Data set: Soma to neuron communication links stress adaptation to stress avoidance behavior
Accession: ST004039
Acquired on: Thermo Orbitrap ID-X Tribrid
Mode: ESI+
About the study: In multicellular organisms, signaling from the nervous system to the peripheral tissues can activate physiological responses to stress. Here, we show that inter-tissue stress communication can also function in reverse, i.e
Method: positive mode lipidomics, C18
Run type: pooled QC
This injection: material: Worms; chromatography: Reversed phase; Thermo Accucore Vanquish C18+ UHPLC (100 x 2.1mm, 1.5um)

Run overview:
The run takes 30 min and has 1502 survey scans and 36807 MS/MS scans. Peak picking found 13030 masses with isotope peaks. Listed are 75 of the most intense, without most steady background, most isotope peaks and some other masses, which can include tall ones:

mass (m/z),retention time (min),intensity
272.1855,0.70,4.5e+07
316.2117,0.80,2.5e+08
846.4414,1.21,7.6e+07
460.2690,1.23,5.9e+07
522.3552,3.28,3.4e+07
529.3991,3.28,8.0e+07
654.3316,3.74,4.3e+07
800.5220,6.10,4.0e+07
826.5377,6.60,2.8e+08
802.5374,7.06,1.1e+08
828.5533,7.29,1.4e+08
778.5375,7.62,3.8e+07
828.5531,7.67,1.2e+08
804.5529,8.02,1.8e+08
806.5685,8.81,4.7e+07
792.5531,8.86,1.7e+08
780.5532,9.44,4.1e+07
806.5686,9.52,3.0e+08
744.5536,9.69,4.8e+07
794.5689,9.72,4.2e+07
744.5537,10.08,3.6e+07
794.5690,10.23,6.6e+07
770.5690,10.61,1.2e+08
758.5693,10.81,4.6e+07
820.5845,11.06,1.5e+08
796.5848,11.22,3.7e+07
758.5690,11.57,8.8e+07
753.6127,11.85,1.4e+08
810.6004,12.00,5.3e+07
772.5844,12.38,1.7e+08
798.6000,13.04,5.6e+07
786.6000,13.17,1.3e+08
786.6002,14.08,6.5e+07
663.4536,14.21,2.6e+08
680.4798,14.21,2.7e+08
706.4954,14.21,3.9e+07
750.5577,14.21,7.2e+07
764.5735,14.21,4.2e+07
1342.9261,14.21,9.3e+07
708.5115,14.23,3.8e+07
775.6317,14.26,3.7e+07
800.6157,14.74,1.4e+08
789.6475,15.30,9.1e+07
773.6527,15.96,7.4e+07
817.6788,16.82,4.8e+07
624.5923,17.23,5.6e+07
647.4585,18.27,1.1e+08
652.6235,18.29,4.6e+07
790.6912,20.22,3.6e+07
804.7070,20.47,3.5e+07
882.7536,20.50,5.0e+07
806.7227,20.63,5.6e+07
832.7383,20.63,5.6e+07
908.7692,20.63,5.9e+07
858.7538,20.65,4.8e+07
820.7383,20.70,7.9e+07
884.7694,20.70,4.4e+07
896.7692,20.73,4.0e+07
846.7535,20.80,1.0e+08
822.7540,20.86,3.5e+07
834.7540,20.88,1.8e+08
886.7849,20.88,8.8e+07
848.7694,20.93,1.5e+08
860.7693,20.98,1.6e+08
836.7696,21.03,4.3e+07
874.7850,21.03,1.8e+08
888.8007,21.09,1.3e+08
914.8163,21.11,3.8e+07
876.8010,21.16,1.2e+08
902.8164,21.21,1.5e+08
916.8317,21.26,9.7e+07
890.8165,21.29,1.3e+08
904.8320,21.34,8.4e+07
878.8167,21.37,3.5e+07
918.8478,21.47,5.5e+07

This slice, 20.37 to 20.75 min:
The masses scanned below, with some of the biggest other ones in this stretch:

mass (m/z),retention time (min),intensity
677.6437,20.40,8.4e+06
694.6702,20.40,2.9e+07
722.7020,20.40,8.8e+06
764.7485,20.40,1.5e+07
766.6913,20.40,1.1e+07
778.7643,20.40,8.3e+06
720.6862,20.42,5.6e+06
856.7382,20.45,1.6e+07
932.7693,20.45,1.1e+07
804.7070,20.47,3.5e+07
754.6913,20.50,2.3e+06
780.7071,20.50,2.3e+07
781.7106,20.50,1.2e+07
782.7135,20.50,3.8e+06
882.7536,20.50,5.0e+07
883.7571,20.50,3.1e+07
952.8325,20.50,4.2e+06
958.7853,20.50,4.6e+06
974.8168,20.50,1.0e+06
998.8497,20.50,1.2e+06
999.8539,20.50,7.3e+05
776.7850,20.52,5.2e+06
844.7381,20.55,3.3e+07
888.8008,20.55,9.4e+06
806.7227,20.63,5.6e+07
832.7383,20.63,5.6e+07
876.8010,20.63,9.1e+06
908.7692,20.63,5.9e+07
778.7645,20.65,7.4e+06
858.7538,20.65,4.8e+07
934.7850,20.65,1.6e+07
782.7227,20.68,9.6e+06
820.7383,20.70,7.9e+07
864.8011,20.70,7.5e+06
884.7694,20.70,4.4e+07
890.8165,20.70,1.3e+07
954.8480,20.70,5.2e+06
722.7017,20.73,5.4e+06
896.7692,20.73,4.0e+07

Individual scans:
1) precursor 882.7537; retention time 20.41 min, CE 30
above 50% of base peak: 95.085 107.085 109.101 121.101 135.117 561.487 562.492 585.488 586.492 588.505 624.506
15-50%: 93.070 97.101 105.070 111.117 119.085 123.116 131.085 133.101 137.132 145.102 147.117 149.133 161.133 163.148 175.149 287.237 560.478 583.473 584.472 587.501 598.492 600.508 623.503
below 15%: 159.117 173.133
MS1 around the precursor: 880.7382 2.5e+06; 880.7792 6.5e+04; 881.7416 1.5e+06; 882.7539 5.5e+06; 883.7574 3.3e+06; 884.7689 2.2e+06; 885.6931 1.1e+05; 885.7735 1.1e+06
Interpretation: Level 3: TG 53:6 | C56H96O6 | [M+NH4]+.
Peak formulas, by exact mass:
93.070: C7H9+
95.085: C7H11+
97.101: C7H13+
105.070: C8H9+
107.085: C8H11+
109.101: C8H13+
111.117: C8H15+
119.085: C9H11+
121.101: C9H13+
123.116: C9H15+
131.085: C10H11+
133.101: C10H13+
135.117: C10H15+
137.132: C10H17+
145.102: C11H13+
147.117: C11H15+
149.133: C11H17+
159.117: C12H15+
161.133: C12H17+
163.148: C12H19+
173.133: C13H17+
175.149: C13H19+
560.478: C36H64O4+•
561.487: C36H65O4+
585.488: C38H65O4+
587.501: C38H67O4+
600.508: C39H68O4+•
623.503: C41H67O4+

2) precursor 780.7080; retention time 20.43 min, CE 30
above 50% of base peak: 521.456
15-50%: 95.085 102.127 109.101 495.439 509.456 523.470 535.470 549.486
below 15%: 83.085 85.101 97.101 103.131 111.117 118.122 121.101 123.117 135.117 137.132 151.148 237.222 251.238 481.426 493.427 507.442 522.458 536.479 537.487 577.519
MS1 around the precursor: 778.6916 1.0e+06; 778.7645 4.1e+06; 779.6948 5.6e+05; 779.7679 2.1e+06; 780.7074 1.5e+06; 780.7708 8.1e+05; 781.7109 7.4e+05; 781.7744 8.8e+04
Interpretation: Composition C48H94NO6+; not identified further. (p = 1.00). Likely class: Glycerolipids.
Peak formulas, by exact mass:
83.085: C6H11+
85.101: C6H13+
95.085: C7H11+
97.101: C7H13+
109.101: C8H13+
111.117: C8H15+
121.101: C9H13+
123.117: C9H15+
135.117: C10H15+
137.132: C10H17+
151.148: C11H19+
495.439: C31H59O4+
509.456: C32H61O4+
521.456: C33H61O4+
523.470: C33H63O4+
535.470: C34H63O4+
537.487: C34H65O4+
549.486: C35H65O4+
577.519: C37H69O4+

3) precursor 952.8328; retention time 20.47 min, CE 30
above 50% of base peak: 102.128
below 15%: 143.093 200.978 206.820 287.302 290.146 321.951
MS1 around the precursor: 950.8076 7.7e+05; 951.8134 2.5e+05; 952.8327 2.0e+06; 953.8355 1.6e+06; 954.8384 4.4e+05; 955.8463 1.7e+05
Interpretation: Best ion formula, uncertain: C61H110NO6+. (p = 0.69)

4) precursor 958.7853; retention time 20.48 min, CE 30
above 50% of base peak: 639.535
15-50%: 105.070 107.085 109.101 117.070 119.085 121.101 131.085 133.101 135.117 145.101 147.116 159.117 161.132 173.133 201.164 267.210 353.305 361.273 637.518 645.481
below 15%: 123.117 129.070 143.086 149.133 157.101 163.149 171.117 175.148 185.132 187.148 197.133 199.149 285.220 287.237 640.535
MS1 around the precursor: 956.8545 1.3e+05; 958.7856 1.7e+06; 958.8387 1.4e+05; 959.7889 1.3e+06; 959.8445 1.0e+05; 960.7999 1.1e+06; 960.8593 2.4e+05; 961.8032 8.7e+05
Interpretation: Ion C62H104NO6+, likely [M+NH4]+ of C62H100O6; structure open. (p = 1.00). Likely class: Glycerolipids.
Peak formulas, by exact mass:
105.070: C8H9+
107.085: C8H11+
109.101: C8H13+
117.070: C9H9+
119.085: C9H11+
121.101: C9H13+
123.117: C9H15+
129.070: C10H9+
131.085: C10H11+
133.101: C10H13+
135.117: C10H15+
143.086: C11H11+
145.101: C11H13+
147.116: C11H15+
149.133: C11H17+
157.101: C12H13+
159.117: C12H15+
161.132: C12H17+
163.149: C12H19+
171.117: C13H15+
173.133: C13H17+
175.148: C13H19+
185.132: C14H17+
187.148: C14H19+
199.149: C15H19+
201.164: C15H21+
267.210: C20H27+
285.220: C20H29O+
287.237: C20H31O+
353.305: C22H41O3+
361.273: C23H37O3+
637.518: C42H69O4+
639.535: C42H71O4+

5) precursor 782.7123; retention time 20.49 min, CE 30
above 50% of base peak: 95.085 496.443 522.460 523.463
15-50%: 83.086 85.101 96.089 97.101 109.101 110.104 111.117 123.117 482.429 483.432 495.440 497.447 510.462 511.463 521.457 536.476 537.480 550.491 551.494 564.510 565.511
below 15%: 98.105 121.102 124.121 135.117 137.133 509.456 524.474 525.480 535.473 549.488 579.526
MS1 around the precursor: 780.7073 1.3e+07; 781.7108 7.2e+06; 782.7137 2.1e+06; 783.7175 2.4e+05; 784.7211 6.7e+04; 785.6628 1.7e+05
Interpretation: Fragments with one fitting formula: 135.117 C10H15+, 123.117 C9H15+, 111.117 C8H15+, 109.101 C8H13+, 97.101 C7H13+, 95.085 C7H11+, 85.101 C6H13+, 83.086 C6H11+.

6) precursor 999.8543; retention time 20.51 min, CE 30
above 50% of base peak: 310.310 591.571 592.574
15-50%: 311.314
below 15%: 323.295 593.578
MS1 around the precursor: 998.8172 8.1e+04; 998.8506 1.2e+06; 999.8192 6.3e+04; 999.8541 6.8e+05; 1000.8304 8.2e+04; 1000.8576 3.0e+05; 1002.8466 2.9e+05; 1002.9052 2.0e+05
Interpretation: Best ion formula, uncertain: C59H117NO8P+. What was isolated is the M+1 isotope of that ion. (p = 0.84)

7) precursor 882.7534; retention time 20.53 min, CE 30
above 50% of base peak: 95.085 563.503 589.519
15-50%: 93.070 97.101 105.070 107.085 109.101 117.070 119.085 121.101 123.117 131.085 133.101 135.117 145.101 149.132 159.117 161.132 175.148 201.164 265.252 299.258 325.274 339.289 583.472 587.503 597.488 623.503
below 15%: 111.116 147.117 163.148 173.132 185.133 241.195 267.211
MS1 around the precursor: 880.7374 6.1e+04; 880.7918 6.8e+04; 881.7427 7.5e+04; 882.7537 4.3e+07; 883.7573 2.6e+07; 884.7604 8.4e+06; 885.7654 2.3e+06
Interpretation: triacylglycerol; TG 53:6; C56H96O6; [M+NH4]+. Only the total of carbons and double bonds is known.
Peak formulas, by exact mass:
93.070: C7H9+
95.085: C7H11+
97.101: C7H13+
105.070: C8H9+
107.085: C8H11+
109.101: C8H13+
111.116: C8H15+
117.070: C9H9+
119.085: C9H11+
121.101: C9H13+
123.117: C9H15+
131.085: C10H11+
133.101: C10H13+
135.117: C10H15+
145.101: C11H13+
147.117: C11H15+
149.132: C11H17+
159.117: C12H15+
161.132: C12H17+
163.148: C12H19+
173.132: C13H17+
175.148: C13H19+
185.133: C14H17+
201.164: C15H21+
241.195: C18H25+
265.252: C18H33O+
267.211: C20H27+
299.258: C18H35O3+
325.274: C20H37O3+
339.289: C21H39O3+
563.503: C36H67O4+
583.472: C38H63O4+
587.503: C38H67O4+
589.519: C38H69O4+
597.488: C39H65O4+
623.503: C41H67O4+

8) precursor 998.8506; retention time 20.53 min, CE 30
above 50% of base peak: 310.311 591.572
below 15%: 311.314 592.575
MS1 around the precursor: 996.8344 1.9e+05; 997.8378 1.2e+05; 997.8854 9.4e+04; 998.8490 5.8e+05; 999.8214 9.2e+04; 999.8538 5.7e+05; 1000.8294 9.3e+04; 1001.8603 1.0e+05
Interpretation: Best ion formula, uncertain: C59H117NO8P+.

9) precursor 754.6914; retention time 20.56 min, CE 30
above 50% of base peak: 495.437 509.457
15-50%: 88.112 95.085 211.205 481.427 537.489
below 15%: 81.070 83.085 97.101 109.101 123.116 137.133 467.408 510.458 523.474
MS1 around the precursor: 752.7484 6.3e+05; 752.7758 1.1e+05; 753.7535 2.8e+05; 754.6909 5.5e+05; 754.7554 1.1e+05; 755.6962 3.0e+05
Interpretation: Composition C46H92NO6+; not identified further. (p = 1.00). Likely class: Glycerolipids.
Peak formulas, by exact mass:
81.070: C6H9+
83.085: C6H11+
95.085: C7H11+
97.101: C7H13+
109.101: C8H13+
123.116: C9H15+
137.133: C10H17+
211.205: C14H27O+
467.408: C29H55O4+
509.457: C32H61O4+

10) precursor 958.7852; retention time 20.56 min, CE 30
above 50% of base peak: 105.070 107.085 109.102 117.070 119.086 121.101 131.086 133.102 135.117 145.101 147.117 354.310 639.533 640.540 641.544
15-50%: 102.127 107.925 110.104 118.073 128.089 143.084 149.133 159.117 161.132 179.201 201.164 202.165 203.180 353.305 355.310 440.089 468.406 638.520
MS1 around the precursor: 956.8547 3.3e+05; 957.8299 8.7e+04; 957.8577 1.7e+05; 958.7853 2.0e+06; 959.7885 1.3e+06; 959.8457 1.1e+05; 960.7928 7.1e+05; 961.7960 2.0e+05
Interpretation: Composition C62H104NO6+; not identified further. (p = 0.99). Likely class: Glycerolipids.
Peak formulas, by exact mass:
105.070: C8H9+
107.085: C8H11+
109.102: C8H13+
117.070: C9H9+
119.086: C9H11+
121.101: C9H13+
131.086: C10H11+
133.102: C10H13+
135.117: C10H15+
145.101: C11H13+
147.117: C11H15+
149.133: C11H17+
159.117: C12H15+
161.132: C12H17+
201.164: C15H21+
353.305: C22H41O3+
639.533: C42H71O4+
640.540: C42H72O4+•

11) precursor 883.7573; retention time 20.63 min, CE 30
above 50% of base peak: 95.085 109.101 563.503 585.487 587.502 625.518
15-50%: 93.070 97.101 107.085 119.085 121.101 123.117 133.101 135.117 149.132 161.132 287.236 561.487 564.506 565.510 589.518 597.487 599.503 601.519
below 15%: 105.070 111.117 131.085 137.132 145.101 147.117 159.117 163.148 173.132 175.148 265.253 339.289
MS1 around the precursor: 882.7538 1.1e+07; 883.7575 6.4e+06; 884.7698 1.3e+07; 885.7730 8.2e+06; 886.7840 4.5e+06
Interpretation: Best ion formula, uncertain: C56H100NO6+.

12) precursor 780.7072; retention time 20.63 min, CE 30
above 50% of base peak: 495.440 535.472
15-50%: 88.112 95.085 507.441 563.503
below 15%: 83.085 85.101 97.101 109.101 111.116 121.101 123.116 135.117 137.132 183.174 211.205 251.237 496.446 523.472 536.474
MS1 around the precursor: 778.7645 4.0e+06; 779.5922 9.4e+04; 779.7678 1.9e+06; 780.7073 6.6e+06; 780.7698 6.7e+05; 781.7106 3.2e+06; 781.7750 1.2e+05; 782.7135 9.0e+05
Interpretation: Composition C48H94NO6+; not identified further. (p = 1.00). Likely class: Glycerolipids.
Peak formulas, by exact mass:
83.085: C6H11+
85.101: C6H13+
95.085: C7H11+
97.101: C7H13+
109.101: C8H13+
111.116: C8H15+
121.101: C9H13+
123.116: C9H15+
135.117: C10H15+
137.132: C10H17+
183.174: C12H23O+
211.205: C14H27O+
251.237: C17H31O+
495.440: C31H59O4+
507.441: C32H59O4+
523.472: C33H63O4+
535.472: C34H63O4+
563.503: C36H67O4+

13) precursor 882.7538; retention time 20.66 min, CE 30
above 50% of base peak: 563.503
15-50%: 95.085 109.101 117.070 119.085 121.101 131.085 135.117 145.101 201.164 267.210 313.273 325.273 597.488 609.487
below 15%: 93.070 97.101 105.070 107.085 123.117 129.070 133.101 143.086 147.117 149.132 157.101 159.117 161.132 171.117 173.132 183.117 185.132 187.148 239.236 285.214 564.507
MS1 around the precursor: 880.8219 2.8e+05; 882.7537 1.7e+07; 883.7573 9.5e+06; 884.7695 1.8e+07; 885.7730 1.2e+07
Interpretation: triacylglycerol; TG 53:6; C56H96O6; [M+NH4]+.
Peak formulas, by exact mass:
93.070: C7H9+
95.085: C7H11+
97.101: C7H13+
105.070: C8H9+
107.085: C8H11+
109.101: C8H13+
117.070: C9H9+
119.085: C9H11+
121.101: C9H13+
123.117: C9H15+
129.070: C10H9+
131.085: C10H11+
133.101: C10H13+
135.117: C10H15+
143.086: C11H11+
145.101: C11H13+
147.117: C11H15+
149.132: C11H17+
157.101: C12H13+
159.117: C12H15+
161.132: C12H17+
171.117: C13H15+
173.132: C13H17+
183.117: C14H15+
185.132: C14H17+
187.148: C14H19+
201.164: C15H21+
239.236: C16H31O+
267.210: C20H27+
313.273: C19H37O3+
325.273: C20H37O3+
563.503: C36H67O4+
597.488: C39H65O4+
609.487: C40H65O4+

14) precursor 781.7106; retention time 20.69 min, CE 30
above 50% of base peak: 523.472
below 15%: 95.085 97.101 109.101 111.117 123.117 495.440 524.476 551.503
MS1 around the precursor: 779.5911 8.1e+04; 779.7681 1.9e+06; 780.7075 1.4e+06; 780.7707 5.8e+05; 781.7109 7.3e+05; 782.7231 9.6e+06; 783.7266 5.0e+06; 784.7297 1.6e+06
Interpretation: Best ion formula, uncertain: C48H94NO6+.

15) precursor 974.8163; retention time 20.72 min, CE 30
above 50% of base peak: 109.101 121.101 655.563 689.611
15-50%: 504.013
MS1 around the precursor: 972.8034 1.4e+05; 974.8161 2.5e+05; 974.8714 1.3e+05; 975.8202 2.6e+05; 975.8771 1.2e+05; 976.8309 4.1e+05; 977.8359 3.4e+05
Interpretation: Composition C63H108NO6+; not identified further. (p = 0.93). Likely class: Glycerolipids.
Peak formulas, by exact mass:
109.101: C8H13+
121.101: C9H13+
689.611: C47H79NO2+•

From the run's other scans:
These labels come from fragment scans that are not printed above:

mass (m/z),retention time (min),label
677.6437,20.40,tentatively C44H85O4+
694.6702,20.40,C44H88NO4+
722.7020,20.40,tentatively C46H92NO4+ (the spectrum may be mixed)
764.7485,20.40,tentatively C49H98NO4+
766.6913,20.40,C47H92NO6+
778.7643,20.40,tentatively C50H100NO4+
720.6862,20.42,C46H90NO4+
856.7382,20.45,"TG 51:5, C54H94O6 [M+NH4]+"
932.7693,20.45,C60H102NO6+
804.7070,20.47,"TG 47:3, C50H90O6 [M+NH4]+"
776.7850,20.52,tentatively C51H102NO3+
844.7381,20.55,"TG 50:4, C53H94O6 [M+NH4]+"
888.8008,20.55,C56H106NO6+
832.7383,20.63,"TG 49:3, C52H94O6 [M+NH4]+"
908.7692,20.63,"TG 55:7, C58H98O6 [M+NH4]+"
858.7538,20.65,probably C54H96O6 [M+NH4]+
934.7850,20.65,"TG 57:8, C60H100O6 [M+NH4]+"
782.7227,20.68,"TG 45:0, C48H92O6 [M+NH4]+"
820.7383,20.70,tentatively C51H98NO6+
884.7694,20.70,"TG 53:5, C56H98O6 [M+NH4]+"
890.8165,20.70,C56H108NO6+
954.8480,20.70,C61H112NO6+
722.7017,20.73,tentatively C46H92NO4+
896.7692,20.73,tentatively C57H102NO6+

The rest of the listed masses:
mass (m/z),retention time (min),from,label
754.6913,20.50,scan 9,C46H92NO6+
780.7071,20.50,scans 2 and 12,C48H94NO6+
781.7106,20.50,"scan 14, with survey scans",probably an isotope peak of 780.7071
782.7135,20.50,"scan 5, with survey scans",probably an isotope peak of 780.7071
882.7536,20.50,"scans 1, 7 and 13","TG 53:6, C56H96O6 [M+NH4]+"
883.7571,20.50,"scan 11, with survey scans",probably an isotope peak of 882.7536
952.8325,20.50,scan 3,tentatively C61H110NO6+
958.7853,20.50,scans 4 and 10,probably C62H100O6 [M+NH4]+
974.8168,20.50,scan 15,C63H108NO6+
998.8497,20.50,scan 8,tentatively C59H117NO8P+
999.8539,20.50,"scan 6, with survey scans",probably an isotope peak of 998.8497
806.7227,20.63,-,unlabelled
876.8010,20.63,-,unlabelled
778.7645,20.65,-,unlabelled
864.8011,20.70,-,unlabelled